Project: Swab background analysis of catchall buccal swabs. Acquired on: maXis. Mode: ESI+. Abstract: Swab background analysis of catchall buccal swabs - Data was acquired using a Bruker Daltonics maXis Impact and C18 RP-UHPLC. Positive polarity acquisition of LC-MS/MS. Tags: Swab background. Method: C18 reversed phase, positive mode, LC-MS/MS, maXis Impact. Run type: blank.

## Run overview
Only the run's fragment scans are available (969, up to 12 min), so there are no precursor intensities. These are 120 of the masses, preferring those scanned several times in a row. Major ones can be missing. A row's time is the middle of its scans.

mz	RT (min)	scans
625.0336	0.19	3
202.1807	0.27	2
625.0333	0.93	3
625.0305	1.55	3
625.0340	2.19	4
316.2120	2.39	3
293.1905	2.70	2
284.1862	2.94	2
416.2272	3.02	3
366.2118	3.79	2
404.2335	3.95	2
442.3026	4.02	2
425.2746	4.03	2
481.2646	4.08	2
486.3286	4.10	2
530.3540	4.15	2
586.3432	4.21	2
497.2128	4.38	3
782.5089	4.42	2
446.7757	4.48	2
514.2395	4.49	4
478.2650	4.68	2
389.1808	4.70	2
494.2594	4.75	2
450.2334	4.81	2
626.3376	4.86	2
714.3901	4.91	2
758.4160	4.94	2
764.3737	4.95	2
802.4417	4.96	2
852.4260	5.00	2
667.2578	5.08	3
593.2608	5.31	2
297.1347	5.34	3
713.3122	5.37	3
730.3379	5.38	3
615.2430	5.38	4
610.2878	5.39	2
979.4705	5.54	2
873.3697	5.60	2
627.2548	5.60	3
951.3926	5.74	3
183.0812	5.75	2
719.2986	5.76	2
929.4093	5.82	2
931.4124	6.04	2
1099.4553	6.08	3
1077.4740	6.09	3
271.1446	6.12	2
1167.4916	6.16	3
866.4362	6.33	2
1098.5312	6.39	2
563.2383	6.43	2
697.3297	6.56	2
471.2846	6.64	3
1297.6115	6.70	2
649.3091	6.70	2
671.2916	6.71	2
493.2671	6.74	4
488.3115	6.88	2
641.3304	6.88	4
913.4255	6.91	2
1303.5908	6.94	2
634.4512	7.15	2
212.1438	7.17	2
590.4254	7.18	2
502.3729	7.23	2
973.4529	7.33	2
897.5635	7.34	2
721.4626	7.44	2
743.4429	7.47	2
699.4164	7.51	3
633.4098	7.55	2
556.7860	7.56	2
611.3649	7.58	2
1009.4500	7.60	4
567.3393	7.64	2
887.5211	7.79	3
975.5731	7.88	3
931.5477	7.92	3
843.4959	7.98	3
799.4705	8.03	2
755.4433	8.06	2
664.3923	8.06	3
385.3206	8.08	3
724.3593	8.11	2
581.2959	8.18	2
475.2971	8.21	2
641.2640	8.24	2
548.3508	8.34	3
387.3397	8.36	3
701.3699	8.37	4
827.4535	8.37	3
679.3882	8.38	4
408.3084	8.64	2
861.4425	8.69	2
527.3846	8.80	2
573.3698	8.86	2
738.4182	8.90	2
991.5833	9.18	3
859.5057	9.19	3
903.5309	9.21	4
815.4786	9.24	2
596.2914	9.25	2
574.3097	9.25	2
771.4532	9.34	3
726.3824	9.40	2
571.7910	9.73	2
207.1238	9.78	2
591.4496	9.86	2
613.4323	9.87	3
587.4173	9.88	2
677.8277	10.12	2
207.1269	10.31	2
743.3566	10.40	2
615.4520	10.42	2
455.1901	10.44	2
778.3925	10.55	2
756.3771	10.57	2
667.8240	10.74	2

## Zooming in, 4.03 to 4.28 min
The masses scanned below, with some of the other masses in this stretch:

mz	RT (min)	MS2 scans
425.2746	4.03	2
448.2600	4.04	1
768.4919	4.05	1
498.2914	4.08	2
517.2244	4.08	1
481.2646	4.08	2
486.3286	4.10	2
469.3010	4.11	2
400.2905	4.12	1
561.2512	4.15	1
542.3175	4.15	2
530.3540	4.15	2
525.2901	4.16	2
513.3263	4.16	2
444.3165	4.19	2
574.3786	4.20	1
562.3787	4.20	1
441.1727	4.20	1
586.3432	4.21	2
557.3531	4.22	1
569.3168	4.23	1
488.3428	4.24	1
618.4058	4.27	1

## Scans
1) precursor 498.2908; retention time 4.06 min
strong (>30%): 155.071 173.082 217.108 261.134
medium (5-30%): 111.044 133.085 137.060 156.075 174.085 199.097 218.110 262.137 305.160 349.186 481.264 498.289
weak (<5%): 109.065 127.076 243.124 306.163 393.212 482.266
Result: Likely formula C22H40O11 ([M+NH4]+, ion C22H44NO11+). Estimated probability 0.91. Class: Carboxylic acids and derivatives.
Peak assignments: 111.044 C6H7O2+; 133.085 C6H13O3+; 137.060 C8H9O2+; 155.071 C8H11O3+; 173.082 C8H13O4+; 199.097 C10H15O4+; 217.108 C10H17O5+; 261.134 C12H21O6+; 305.160 C14H25O7+; 349.186 C16H29O8+; 393.212 C18H33O9+; 481.264 C22H41O11+ (loss of NH3); 498.289 C22H44NO11+ precursor

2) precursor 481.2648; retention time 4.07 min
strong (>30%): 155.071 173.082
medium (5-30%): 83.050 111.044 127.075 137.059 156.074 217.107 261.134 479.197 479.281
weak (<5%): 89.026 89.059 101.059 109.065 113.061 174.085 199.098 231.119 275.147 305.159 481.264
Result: Appears at about the same time as scan 1, and together they fit one molecule, C22H40O11, as [M+NH4]+ there and [M+H]+ here. So this ion is probably C22H41O11+.
Candidates, with the chance of each: O=C1CCCCC(=O)OCCOCCOCCOCCOCCOCCOCCOCCO1 as [M+H]+ (in silico), p=0.09; O=C(CCCCC(=O)OCCOCCOCCOCCO)OCCOCCOCCOCCO as [M+H-H2O]+, p=0.04; something else, p=0.87
Peak assignments: 83.050 C5H7O+; 111.044 C6H7O2+; 113.061 C6H9O2+; 127.075 C7H11O2+; 137.059 C8H9O2+; 155.071 C8H11O3+; 173.082 C8H13O4+; 199.098 C10H15O4+; 217.107 C10H17O5+; 261.134 C12H21O6+; 305.159 C14H25O7+; 481.264 C22H41O11+ precursor

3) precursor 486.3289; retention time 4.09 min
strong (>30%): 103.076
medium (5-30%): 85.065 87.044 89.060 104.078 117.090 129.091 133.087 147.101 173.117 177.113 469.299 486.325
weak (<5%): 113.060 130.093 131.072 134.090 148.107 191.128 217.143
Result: [M+NH4]+ of C22H44O10; best candidate, uncertain: C=CCOCCOCCOCCOCCOCCOCCOCCOCCOCCOC. Estimated probability 0.61. Class: Organooxygen compounds.
Candidates for C22H44O10 [M+NH4]+, with the chance of each: C=CCOCCOCCOCCOCCOCCOCCOCCOCCOCCOC, p=0.61; something else, p=0.39
Peak assignments: 85.065 C5H9O+; 87.044 C4H7O2+; 89.060 C4H9O2+; 103.076 C5H11O2+; 117.090 C6H13O2+; 129.091 C7H13O2+; 133.087 C6H13O3+; 147.101 C7H15O3+; 173.117 C9H17O3+; 177.113 C8H17O4+; 469.299 C22H45O10+ (loss of NH3); 486.325 C22H48NO10+ precursor

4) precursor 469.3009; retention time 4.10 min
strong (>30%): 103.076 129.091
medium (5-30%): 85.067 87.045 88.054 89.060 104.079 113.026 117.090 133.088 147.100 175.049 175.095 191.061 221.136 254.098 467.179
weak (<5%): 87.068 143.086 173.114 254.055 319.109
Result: Elutes with scan 3, and together they fit one molecule, C22H44O10, as [M+NH4]+ there and [M+H]+ here. The ion is then C22H45O10+.
Peak assignments: 85.067 C5H9O+; 87.045 C4H7O2+; 89.060 C4H9O2+; 103.076 C5H11O2+; 117.090 C6H13O2+; 129.091 C7H13O2+; 133.088 C6H13O3+; 143.086 C11H11+; 147.100 C7H15O3+; 175.095 C8H15O4+; 221.136 C10H21O5+

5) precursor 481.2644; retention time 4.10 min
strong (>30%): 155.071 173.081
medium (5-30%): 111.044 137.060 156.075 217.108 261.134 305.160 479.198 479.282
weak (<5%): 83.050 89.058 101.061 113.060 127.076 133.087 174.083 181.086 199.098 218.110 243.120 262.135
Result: Appears at about the same time as scan 1, and together they fit one molecule, C22H40O11, as [M+NH4]+ there and [M+H]+ here. So this ion is probably C22H41O11+.
Candidates, with the chance of each: O=C1CCCCC(=O)OCCOCCOCCOCCOCCOCCOCCOCCO1 as [M+H]+ (in silico), p=0.09; O=C(CCCCC(=O)OCCOCCOCCOCCO)OCCOCCOCCOCCO as [M+H-H2O]+, p=0.04; something else, p=0.87
Peak assignments: 111.044 C6H7O2+; 113.060 C6H9O2+; 127.076 C7H11O2+; 137.060 C8H9O2+; 155.071 C8H11O3+; 173.081 C8H13O4+; 217.108 C10H17O5+; 261.134 C12H21O6+; 305.160 C14H25O7+

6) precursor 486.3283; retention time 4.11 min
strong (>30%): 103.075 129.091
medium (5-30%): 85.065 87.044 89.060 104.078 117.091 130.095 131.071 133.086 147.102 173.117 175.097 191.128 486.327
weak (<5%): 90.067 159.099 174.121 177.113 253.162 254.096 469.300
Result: [M+NH4]+ of C22H44O10; best candidate, uncertain: C=CCOCCOCCOCCOCCOCCOCCOCCOCCOCCOC. Estimated probability 0.59. Class: Organooxygen compounds.
Candidates for C22H44O10 [M+NH4]+, with the chance of each: C=CCOCCOCCOCCOCCOCCOCCOCCOCCOCCOC, p=0.59; something else, p=0.41
Peak assignments: 85.065 C5H9O+; 87.044 C4H7O2+; 89.060 C4H9O2+; 103.075 C5H11O2+; 117.091 C6H13O2+; 129.091 C7H13O2+; 131.071 C6H11O3+; 133.086 C6H13O3+; 147.102 C7H15O3+; 173.117 C9H17O3+; 175.097 C8H15O4+; 191.128 C9H19O4+; 469.300 C22H45O10+ (loss of NH3); 486.327 C22H48NO10+ precursor

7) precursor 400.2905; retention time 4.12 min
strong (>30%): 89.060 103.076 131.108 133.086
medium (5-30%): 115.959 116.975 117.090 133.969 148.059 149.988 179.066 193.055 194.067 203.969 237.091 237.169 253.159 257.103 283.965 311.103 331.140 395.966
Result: Best ion formula, uncertain: C18H42NO8+. The call may need more than this one scan.

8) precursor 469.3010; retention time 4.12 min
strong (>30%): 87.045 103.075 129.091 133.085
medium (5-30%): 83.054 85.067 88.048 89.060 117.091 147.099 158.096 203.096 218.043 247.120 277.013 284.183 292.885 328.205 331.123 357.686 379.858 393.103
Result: Elutes with scan 3, and the two masses fit one molecule, C22H44O10, as [M+NH4]+ there and [M+H]+ here. The ion is then C22H45O10+.

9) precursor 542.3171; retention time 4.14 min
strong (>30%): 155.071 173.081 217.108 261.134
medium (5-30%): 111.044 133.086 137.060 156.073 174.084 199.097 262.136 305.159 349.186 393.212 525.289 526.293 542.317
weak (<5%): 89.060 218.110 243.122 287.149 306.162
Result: Likely formula C24H44O12 ([M+NH4]+, ion C24H48NO12+). Estimated probability 0.93. Class: Carboxylic acids and derivatives.
Peak assignments: 111.044 C6H7O2+; 133.086 C6H13O3+; 137.060 C8H9O2+; 155.071 C8H11O3+; 173.081 C8H13O4+; 199.097 C10H15O4+; 217.108 C10H17O5+; 243.122 C12H19O5+; 261.134 C12H21O6+; 287.149 C14H23O6+; 305.159 C14H25O7+; 349.186 C16H29O8+; 393.212 C18H33O9+; 525.289 C24H45O12+ (loss of NH3); 542.317 C24H48NO12+ precursor

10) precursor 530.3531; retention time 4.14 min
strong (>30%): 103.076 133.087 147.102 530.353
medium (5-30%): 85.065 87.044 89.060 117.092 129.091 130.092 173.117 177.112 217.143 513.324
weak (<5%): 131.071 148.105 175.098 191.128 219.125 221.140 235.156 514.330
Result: [M+NH4]+ of C24H48O11; best candidate, uncertain: C=CCOCCOCCOCCOCCOCCOCCOCCOCCOCCOCCOC. Estimated probability 0.51.
Candidates for C24H48O11 [M+NH4]+, with the chance of each: C=CCOCCOCCOCCOCCOCCOCCOCCOCCOCCOCCOC, p=0.51; C=COCCCOCCOCCOCCOCCOCCOCCOCCOCCOCCOC, p=0.03; something else, p=0.46
Peak assignments: 85.065 C5H9O+; 87.044 C4H7O2+; 89.060 C4H9O2+; 103.076 C5H11O2+; 117.092 C6H13O2+; 129.091 C7H13O2+; 133.087 C6H13O3+; 147.102 C7H15O3+; 173.117 C9H17O3+; 177.112 C8H17O4+; 217.143 C11H21O4+; 219.125 C10H19O5+; 235.156 C11H23O5+; 513.324 C24H49O11+ (loss of NH3); 530.353 C24H52NO11+ precursor

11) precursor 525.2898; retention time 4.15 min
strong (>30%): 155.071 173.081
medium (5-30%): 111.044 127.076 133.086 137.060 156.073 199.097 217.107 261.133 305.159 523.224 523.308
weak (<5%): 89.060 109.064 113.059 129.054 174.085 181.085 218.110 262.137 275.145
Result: Comes out with scan 9, and the two masses fit one molecule, C24H44O12, as [M+NH4]+ there and [M+H]+ here. So this ion is probably C24H45O12+.
Peak assignments: 89.060 C4H9O2+; 109.064 C7H9O+; 111.044 C6H7O2+; 127.076 C7H11O2+; 133.086 C6H13O3+; 137.060 C8H9O2+; 155.071 C8H11O3+; 173.081 C8H13O4+; 199.097 C10H15O4+; 217.107 C10H17O5+; 261.133 C12H21O6+; 305.159 C14H25O7+

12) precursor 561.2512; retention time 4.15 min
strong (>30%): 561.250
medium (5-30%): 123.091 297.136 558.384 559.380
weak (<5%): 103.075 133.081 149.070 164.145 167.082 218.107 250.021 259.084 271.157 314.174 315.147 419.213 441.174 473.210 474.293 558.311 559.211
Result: Composition C24H42NaO13+; not identified further. This ion alone may not settle the call.

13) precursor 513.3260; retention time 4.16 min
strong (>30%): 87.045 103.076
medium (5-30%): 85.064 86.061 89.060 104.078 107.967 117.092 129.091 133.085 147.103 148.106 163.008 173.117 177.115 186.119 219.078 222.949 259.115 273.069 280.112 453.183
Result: Appears at about the same time as scan 10, and together they fit one molecule, C24H48O11, as [M+NH4]+ there and [M+H]+ here. The ion is then C24H49O11+.
Peak assignments: 85.064 C5H9O+; 87.045 C4H7O2+; 89.060 C4H9O2+; 103.076 C5H11O2+; 117.092 C6H13O2+; 129.091 C7H13O2+; 133.085 C6H13O3+; 147.103 C7H15O3+; 173.117 C9H17O3+

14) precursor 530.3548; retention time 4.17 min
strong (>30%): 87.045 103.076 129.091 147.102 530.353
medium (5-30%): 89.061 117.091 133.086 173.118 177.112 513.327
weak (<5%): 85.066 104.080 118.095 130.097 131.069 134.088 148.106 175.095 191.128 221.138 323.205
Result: [M+NH4]+ of C24H48O11; best candidate, uncertain: C=CCOCCOCCOCCOCCOCCOCCOCCOCCOCCOCCOC. Estimated probability 0.52.
Candidates for C24H48O11 [M+NH4]+, with the chance of each: C=CCOCCOCCOCCOCCOCCOCCOCCOCCOCCOCCOC, p=0.52; C=COCCCOCCOCCOCCOCCOCCOCCOCCOCCOCCOC, p=0.03; something else, p=0.45
Peak assignments: 85.066 C5H9O+; 87.045 C4H7O2+; 89.061 C4H9O2+; 103.076 C5H11O2+; 117.091 C6H13O2+; 129.091 C7H13O2+; 131.069 C6H11O3+; 133.086 C6H13O3+; 147.102 C7H15O3+; 173.118 C9H17O3+; 177.112 C8H17O4+; 221.138 C10H21O5+; 513.327 C24H49O11+ (loss of NH3); 530.353 C24H52NO11+ precursor

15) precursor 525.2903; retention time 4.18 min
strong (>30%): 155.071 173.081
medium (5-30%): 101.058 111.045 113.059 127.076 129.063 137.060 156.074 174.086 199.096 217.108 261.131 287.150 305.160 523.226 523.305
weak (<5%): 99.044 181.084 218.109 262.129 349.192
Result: Comes out with scan 9, and together they fit one molecule, C24H44O12, as [M+NH4]+ there and [M+H]+ here. The ion is then C24H45O12+.
Peak assignments: 101.058 C5H9O2+; 111.045 C6H7O2+; 113.059 C6H9O2+; 127.076 C7H11O2+; 137.060 C8H9O2+; 155.071 C8H11O3+; 173.081 C8H13O4+; 199.096 C10H15O4+; 217.108 C10H17O5+; 261.131 C12H21O6+; 287.150 C14H23O6+; 305.160 C14H25O7+

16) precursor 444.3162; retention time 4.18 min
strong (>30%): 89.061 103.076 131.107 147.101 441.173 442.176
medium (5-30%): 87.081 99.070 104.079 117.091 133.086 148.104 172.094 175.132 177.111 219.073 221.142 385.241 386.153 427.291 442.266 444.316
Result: Likely formula C20H42O9 ([M+NH4]+, ion C20H46NO9+). Estimated probability 0.93. Class: Organooxygen compounds. A better scan would help confirm this.
Candidates for C20H42O9 [M+NH4]+, with the chance of each: CCCOCCOCCOCCOCCOCCOCCOCCOCCOC, p=0.31; COCCOCCOCCOCCOCCOCCOCCOCCOC(C)C, p=0.07; something else, p=0.62
Peak assignments: 87.081 C5H11O+; 89.061 C4H9O2+; 103.076 C5H11O2+; 117.091 C6H13O2+; 131.107 C7H15O2+; 133.086 C6H13O3+; 147.101 C7H15O3+; 175.132 C9H19O3+; 177.111 C8H17O4+; 385.241 C17H37O9+ (loss of C3H9N); 427.291 C20H43O9+ (loss of NH3); 444.316 C20H46NO9+ precursor

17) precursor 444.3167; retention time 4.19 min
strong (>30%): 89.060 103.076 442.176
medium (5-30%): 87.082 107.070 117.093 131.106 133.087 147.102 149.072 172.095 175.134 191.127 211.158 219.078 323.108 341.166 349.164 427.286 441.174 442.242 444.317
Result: Likely formula C20H42O9 ([M+NH4]+, ion C20H46NO9+). Estimated probability 0.93. Class: Organooxygen compounds. A better scan would help confirm this.
Candidates for C20H42O9 [M+NH4]+, with the chance of each: CCCOCCOCCOCCOCCOCCOCCOCCOCCOC, p=0.31; COCCOCCOCCOCCOCCOCCOCCOCCOC(C)C, p=0.07; something else, p=0.62
Peak assignments: 87.082 C5H11O+; 89.060 C4H9O2+; 103.076 C5H11O2+; 107.070 C4H11O3+; 131.106 C7H15O2+; 133.087 C6H13O3+; 147.102 C7H15O3+; 172.095 C8H14NO3+; 175.134 C9H19O3+; 191.127 C9H19O4+; 427.286 C20H43O9+ (loss of NH3); 444.317 C20H46NO9+ precursor

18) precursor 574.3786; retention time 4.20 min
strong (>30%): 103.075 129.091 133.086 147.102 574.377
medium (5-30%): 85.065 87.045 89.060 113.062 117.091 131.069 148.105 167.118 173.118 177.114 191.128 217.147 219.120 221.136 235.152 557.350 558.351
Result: Likely formula C26H52O12 ([M+NH4]+, ion C26H56NO12+). Estimated probability 0.91. Class: Organooxygen compounds. A better scan would help confirm this.
Candidates for C26H52O12 [M+NH4]+, with the chance of each: C=CCOCCOCCOCCOCCOCCOCCOCCOCCOCCOCCOCCOC, p=0.45; COCCOCCOCCOCCOCCOCCOCCOCCOCCOCCOC1CCCCO1, p=0.06; COCCOCCOCCOCCOCCOCCOCCOCCOCCOCCC(=O)OC(C)(C)C, p=0.04; something else, p=0.45
Peak assignments: 85.065 C5H9O+; 87.045 C4H7O2+; 89.060 C4H9O2+; 103.075 C5H11O2+; 117.091 C6H13O2+; 129.091 C7H13O2+; 131.069 C6H11O3+; 133.086 C6H13O3+; 147.102 C7H15O3+; 173.118 C9H17O3+; 177.114 C8H17O4+; 191.128 C9H19O4+; 219.120 C17H15+; 221.136 C10H21O5+; 235.152 C11H23O5+; 557.350 C26H53O12+ (loss of NH3); 558.351 C25H52NO12+ (loss of CH4); 574.377 C26H56NO12+ precursor

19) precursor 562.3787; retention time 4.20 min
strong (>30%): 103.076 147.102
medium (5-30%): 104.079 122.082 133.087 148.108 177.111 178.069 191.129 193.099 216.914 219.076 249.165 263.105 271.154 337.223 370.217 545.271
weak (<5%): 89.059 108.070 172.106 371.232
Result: Composition C25H56NO12+; not identified further. Estimated probability 0.99.
Peak assignments: 89.059 C4H9O2+; 103.076 C5H11O2+; 133.087 C6H13O3+; 147.102 C7H15O3+; 177.111 C8H17O4+; 191.129 C9H19O4+; 249.165 C19H21+; 271.154 C14H23O5+; 371.232 C16H35O9+

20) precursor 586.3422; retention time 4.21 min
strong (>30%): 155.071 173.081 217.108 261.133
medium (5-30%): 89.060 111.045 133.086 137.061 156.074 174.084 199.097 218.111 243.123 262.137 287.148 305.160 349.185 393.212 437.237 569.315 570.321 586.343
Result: Likely formula C26H48O13 ([M+NH4]+, ion C26H52NO13+). Estimated probability 0.91.
Peak assignments: 89.060 C4H9O2+; 111.045 C6H7O2+; 133.086 C6H13O3+; 137.061 C8H9O2+; 155.071 C8H11O3+; 173.081 C8H13O4+; 199.097 C10H15O4+; 217.108 C10H17O5+; 243.123 C12H19O5+; 261.133 C12H21O6+; 287.148 C14H23O6+; 305.160 C14H25O7+; 349.185 C16H29O8+; 393.212 C18H33O9+; 437.237 C20H37O10+; 569.315 C26H49O13+ (loss of NH3); 586.343 C26H52NO13+ precursor

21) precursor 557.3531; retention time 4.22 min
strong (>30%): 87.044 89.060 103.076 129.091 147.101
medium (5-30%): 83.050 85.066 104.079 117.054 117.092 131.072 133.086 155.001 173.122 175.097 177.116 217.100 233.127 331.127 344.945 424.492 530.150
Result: Elutes with scan 18, and the two masses fit one molecule, C26H52O12, as [M+NH4]+ there and [M+H]+ here. [M+H]+ of C26H52O12; best candidate, uncertain: C=CCOCCOCCOCCOCCOCCOCCOCCOCCOCCOCCOCCOC. Estimated probability 0.56.
Candidates for C26H52O12 [M+H]+, with the chance of each: C=CCOCCOCCOCCOCCOCCOCCOCCOCCOCCOCCOCCOC, p=0.56; COCCOCCOCCOCCOCCOCCOCCOCCOCCOCCOC1CCCCO1, p=0.06; C=COCCCOCCOCCOCCOCCOCCOCCOCCOCCOCCOCCOC, p=0.03; something else, p=0.35
Peak assignments: 83.050 C5H7O+; 85.066 C5H9O+; 87.044 C4H7O2+; 89.060 C4H9O2+; 103.076 C5H11O2+; 117.054 C5H9O3+; 117.092 C6H13O2+; 129.091 C7H13O2+; 131.072 C6H11O3+; 133.086 C6H13O3+; 147.101 C7H15O3+; 175.097 C8H15O4+; 217.100 C17H13+; 331.127 C11H23O11+

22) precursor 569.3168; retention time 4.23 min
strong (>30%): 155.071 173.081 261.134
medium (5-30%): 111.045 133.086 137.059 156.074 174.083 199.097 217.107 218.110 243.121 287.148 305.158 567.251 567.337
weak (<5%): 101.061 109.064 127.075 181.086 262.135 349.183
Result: Appears at about the same time as scan 20, and together they fit one molecule, C26H48O13, as [M+NH4]+ there and [M+H]+ here. That would make the ion C26H49O13+.
Peak assignments: 101.061 C5H9O2+; 109.064 C7H9O+; 111.045 C6H7O2+; 127.075 C7H11O2+; 133.086 C6H13O3+; 137.059 C8H9O2+; 155.071 C8H11O3+; 173.081 C8H13O4+; 181.086 C10H13O3+; 199.097 C10H15O4+; 217.107 C10H17O5+; 243.121 C12H19O5+; 261.134 C12H21O6+; 287.148 C14H23O6+; 305.158 C14H25O7+

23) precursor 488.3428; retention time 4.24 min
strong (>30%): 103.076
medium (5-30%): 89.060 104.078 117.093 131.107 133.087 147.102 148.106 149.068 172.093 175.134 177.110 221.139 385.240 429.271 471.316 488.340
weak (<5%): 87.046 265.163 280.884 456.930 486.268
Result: Likely formula C22H46O10 ([M+NH4]+, ion C22H50NO10+). Estimated probability 0.95. Class: Organooxygen compounds.
Candidates for C22H46O10 [M+NH4]+, with the chance of each: CCCOCCOCCOCCOCCOCCOCCOCCOCCOCCOC, p=0.49; COCCOCCOCCOCCOCCOCCOCCOCCOCCOC(C)C, p=0.14; something else, p=0.37
Peak assignments: 87.046 C4H7O2+; 89.060 C4H9O2+; 103.076 C5H11O2+; 117.093 C6H13O2+; 131.107 C7H15O2+; 133.087 C6H13O3+; 147.102 C7H15O3+; 175.134 C9H19O3+; 221.139 C10H21O5+; 265.163 C12H25O6+; 385.240 C17H37O9+; 429.271 C19H41O10+ (loss of C3H9N); 471.316 C22H47O10+ (loss of NH3); 488.340 C22H50NO10+ precursor

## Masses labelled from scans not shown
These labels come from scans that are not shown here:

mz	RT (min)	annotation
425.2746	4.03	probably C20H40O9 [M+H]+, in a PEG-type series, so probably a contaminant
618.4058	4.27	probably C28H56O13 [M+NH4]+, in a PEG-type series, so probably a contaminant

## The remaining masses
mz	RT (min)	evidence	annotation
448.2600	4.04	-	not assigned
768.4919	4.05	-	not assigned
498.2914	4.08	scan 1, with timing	probably [M+NH4]+ of the molecule that gives 481.2646 (C22H40O11), in a PEG-type series, so probably a contaminant
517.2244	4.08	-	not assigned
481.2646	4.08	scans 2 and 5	probably C22H40O11 [M+H]+, in a PEG-type series, so probably a contaminant
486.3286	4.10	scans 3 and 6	tentatively C=CCOCCOCCOCCOCCOCCOCCOCCOCCOCCOC, C22H44O10 [M+NH4]+, usually a lab contaminant
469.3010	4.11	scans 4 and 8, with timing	probably [M+H]+ of the molecule that gives 486.3286 (tentatively C=CCOCCOCCOCCOCCOCCOCCOCCOCCOCCOC), usually a lab contaminant
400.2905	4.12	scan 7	tentatively C18H42NO8+, in a PEG-type series, so probably a contaminant
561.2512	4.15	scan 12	probably C24H42NaO13+
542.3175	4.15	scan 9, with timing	probably [M+NH4]+ of the molecule that gives 525.2901 (C24H44O12), in a PEG-type series, so probably a contaminant
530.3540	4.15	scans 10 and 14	tentatively C=CCOCCOCCOCCOCCOCCOCCOCCOCCOCCOCCOC, C24H48O11 [M+NH4]+, usually a lab contaminant
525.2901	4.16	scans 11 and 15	probably C24H44O12 [M+H]+, in a PEG-type series, so probably a contaminant
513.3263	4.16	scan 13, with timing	probably [M+H]+ of the molecule that gives 530.3540 (tentatively C=CCOCCOCCOCCOCCOCCOCCOCCOCCOCCOCCOC), usually a lab contaminant
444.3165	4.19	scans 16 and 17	probably C20H42O9 [M+NH4]+, in a PEG-type series, so probably a contaminant
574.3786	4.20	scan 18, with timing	probably [M+NH4]+ of the molecule that gives 557.3531 (tentatively C=CCOCCOCCOCCOCCOCCOCCOCCOCCOCCOCCOCCOC), usually a lab contaminant
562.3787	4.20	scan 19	C25H56NO12+
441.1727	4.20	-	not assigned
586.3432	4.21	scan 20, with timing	probably [M+NH4]+ of the molecule that gives 569.3168 (C26H48O13), in a PEG-type series, so probably a contaminant
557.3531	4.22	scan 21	tentatively C=CCOCCOCCOCCOCCOCCOCCOCCOCCOCCOCCOCCOC, C26H52O12 [M+H]+, usually a lab contaminant
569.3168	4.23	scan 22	probably C26H48O13 [M+H]+, in a PEG-type series, so probably a contaminant
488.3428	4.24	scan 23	probably C22H46O10 [M+NH4]+, in a PEG-type series, so probably a contaminant

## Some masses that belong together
- At 4.08 min, 2 masses probably come from one molecule, C22H40O11, in a PEG-type series, so probably a contaminant: 481.2646 [M+H]+ and 498.2914 [M+NH4]+.
- At 4.10 min, 2 masses probably come from one molecule, tentatively C=CCOCCOCCOCCOCCOCCOCCOCCOCCOCCOC (C22H44O10), usually a lab contaminant: 486.3286 [M+NH4]+ and 469.3010 [M+H]+.
- At 4.15 min, 2 masses probably come from one molecule, tentatively C=CCOCCOCCOCCOCCOCCOCCOCCOCCOCCOCCOC (C24H48O11), usually a lab contaminant: 530.3540 [M+NH4]+ and 513.3263 [M+H]+.
- At 4.16 min, 2 masses probably come from one molecule, C24H44O12, in a PEG-type series, so probably a contaminant: 525.2901 [M+H]+ and 542.3175 [M+NH4]+.
- At 4.22 min, 2 masses probably come from one molecule, tentatively C=CCOCCOCCOCCOCCOCCOCCOCCOCCOCCOCCOCCOC (C26H52O12), usually a lab contaminant: 557.3531 [M+H]+ and 574.3786 [M+NH4]+.
- At 4.23 min, 2 masses probably come from one molecule, C26H48O13, in a PEG-type series, so probably a contaminant: 569.3168 [M+H]+ and 586.3432 [M+NH4]+.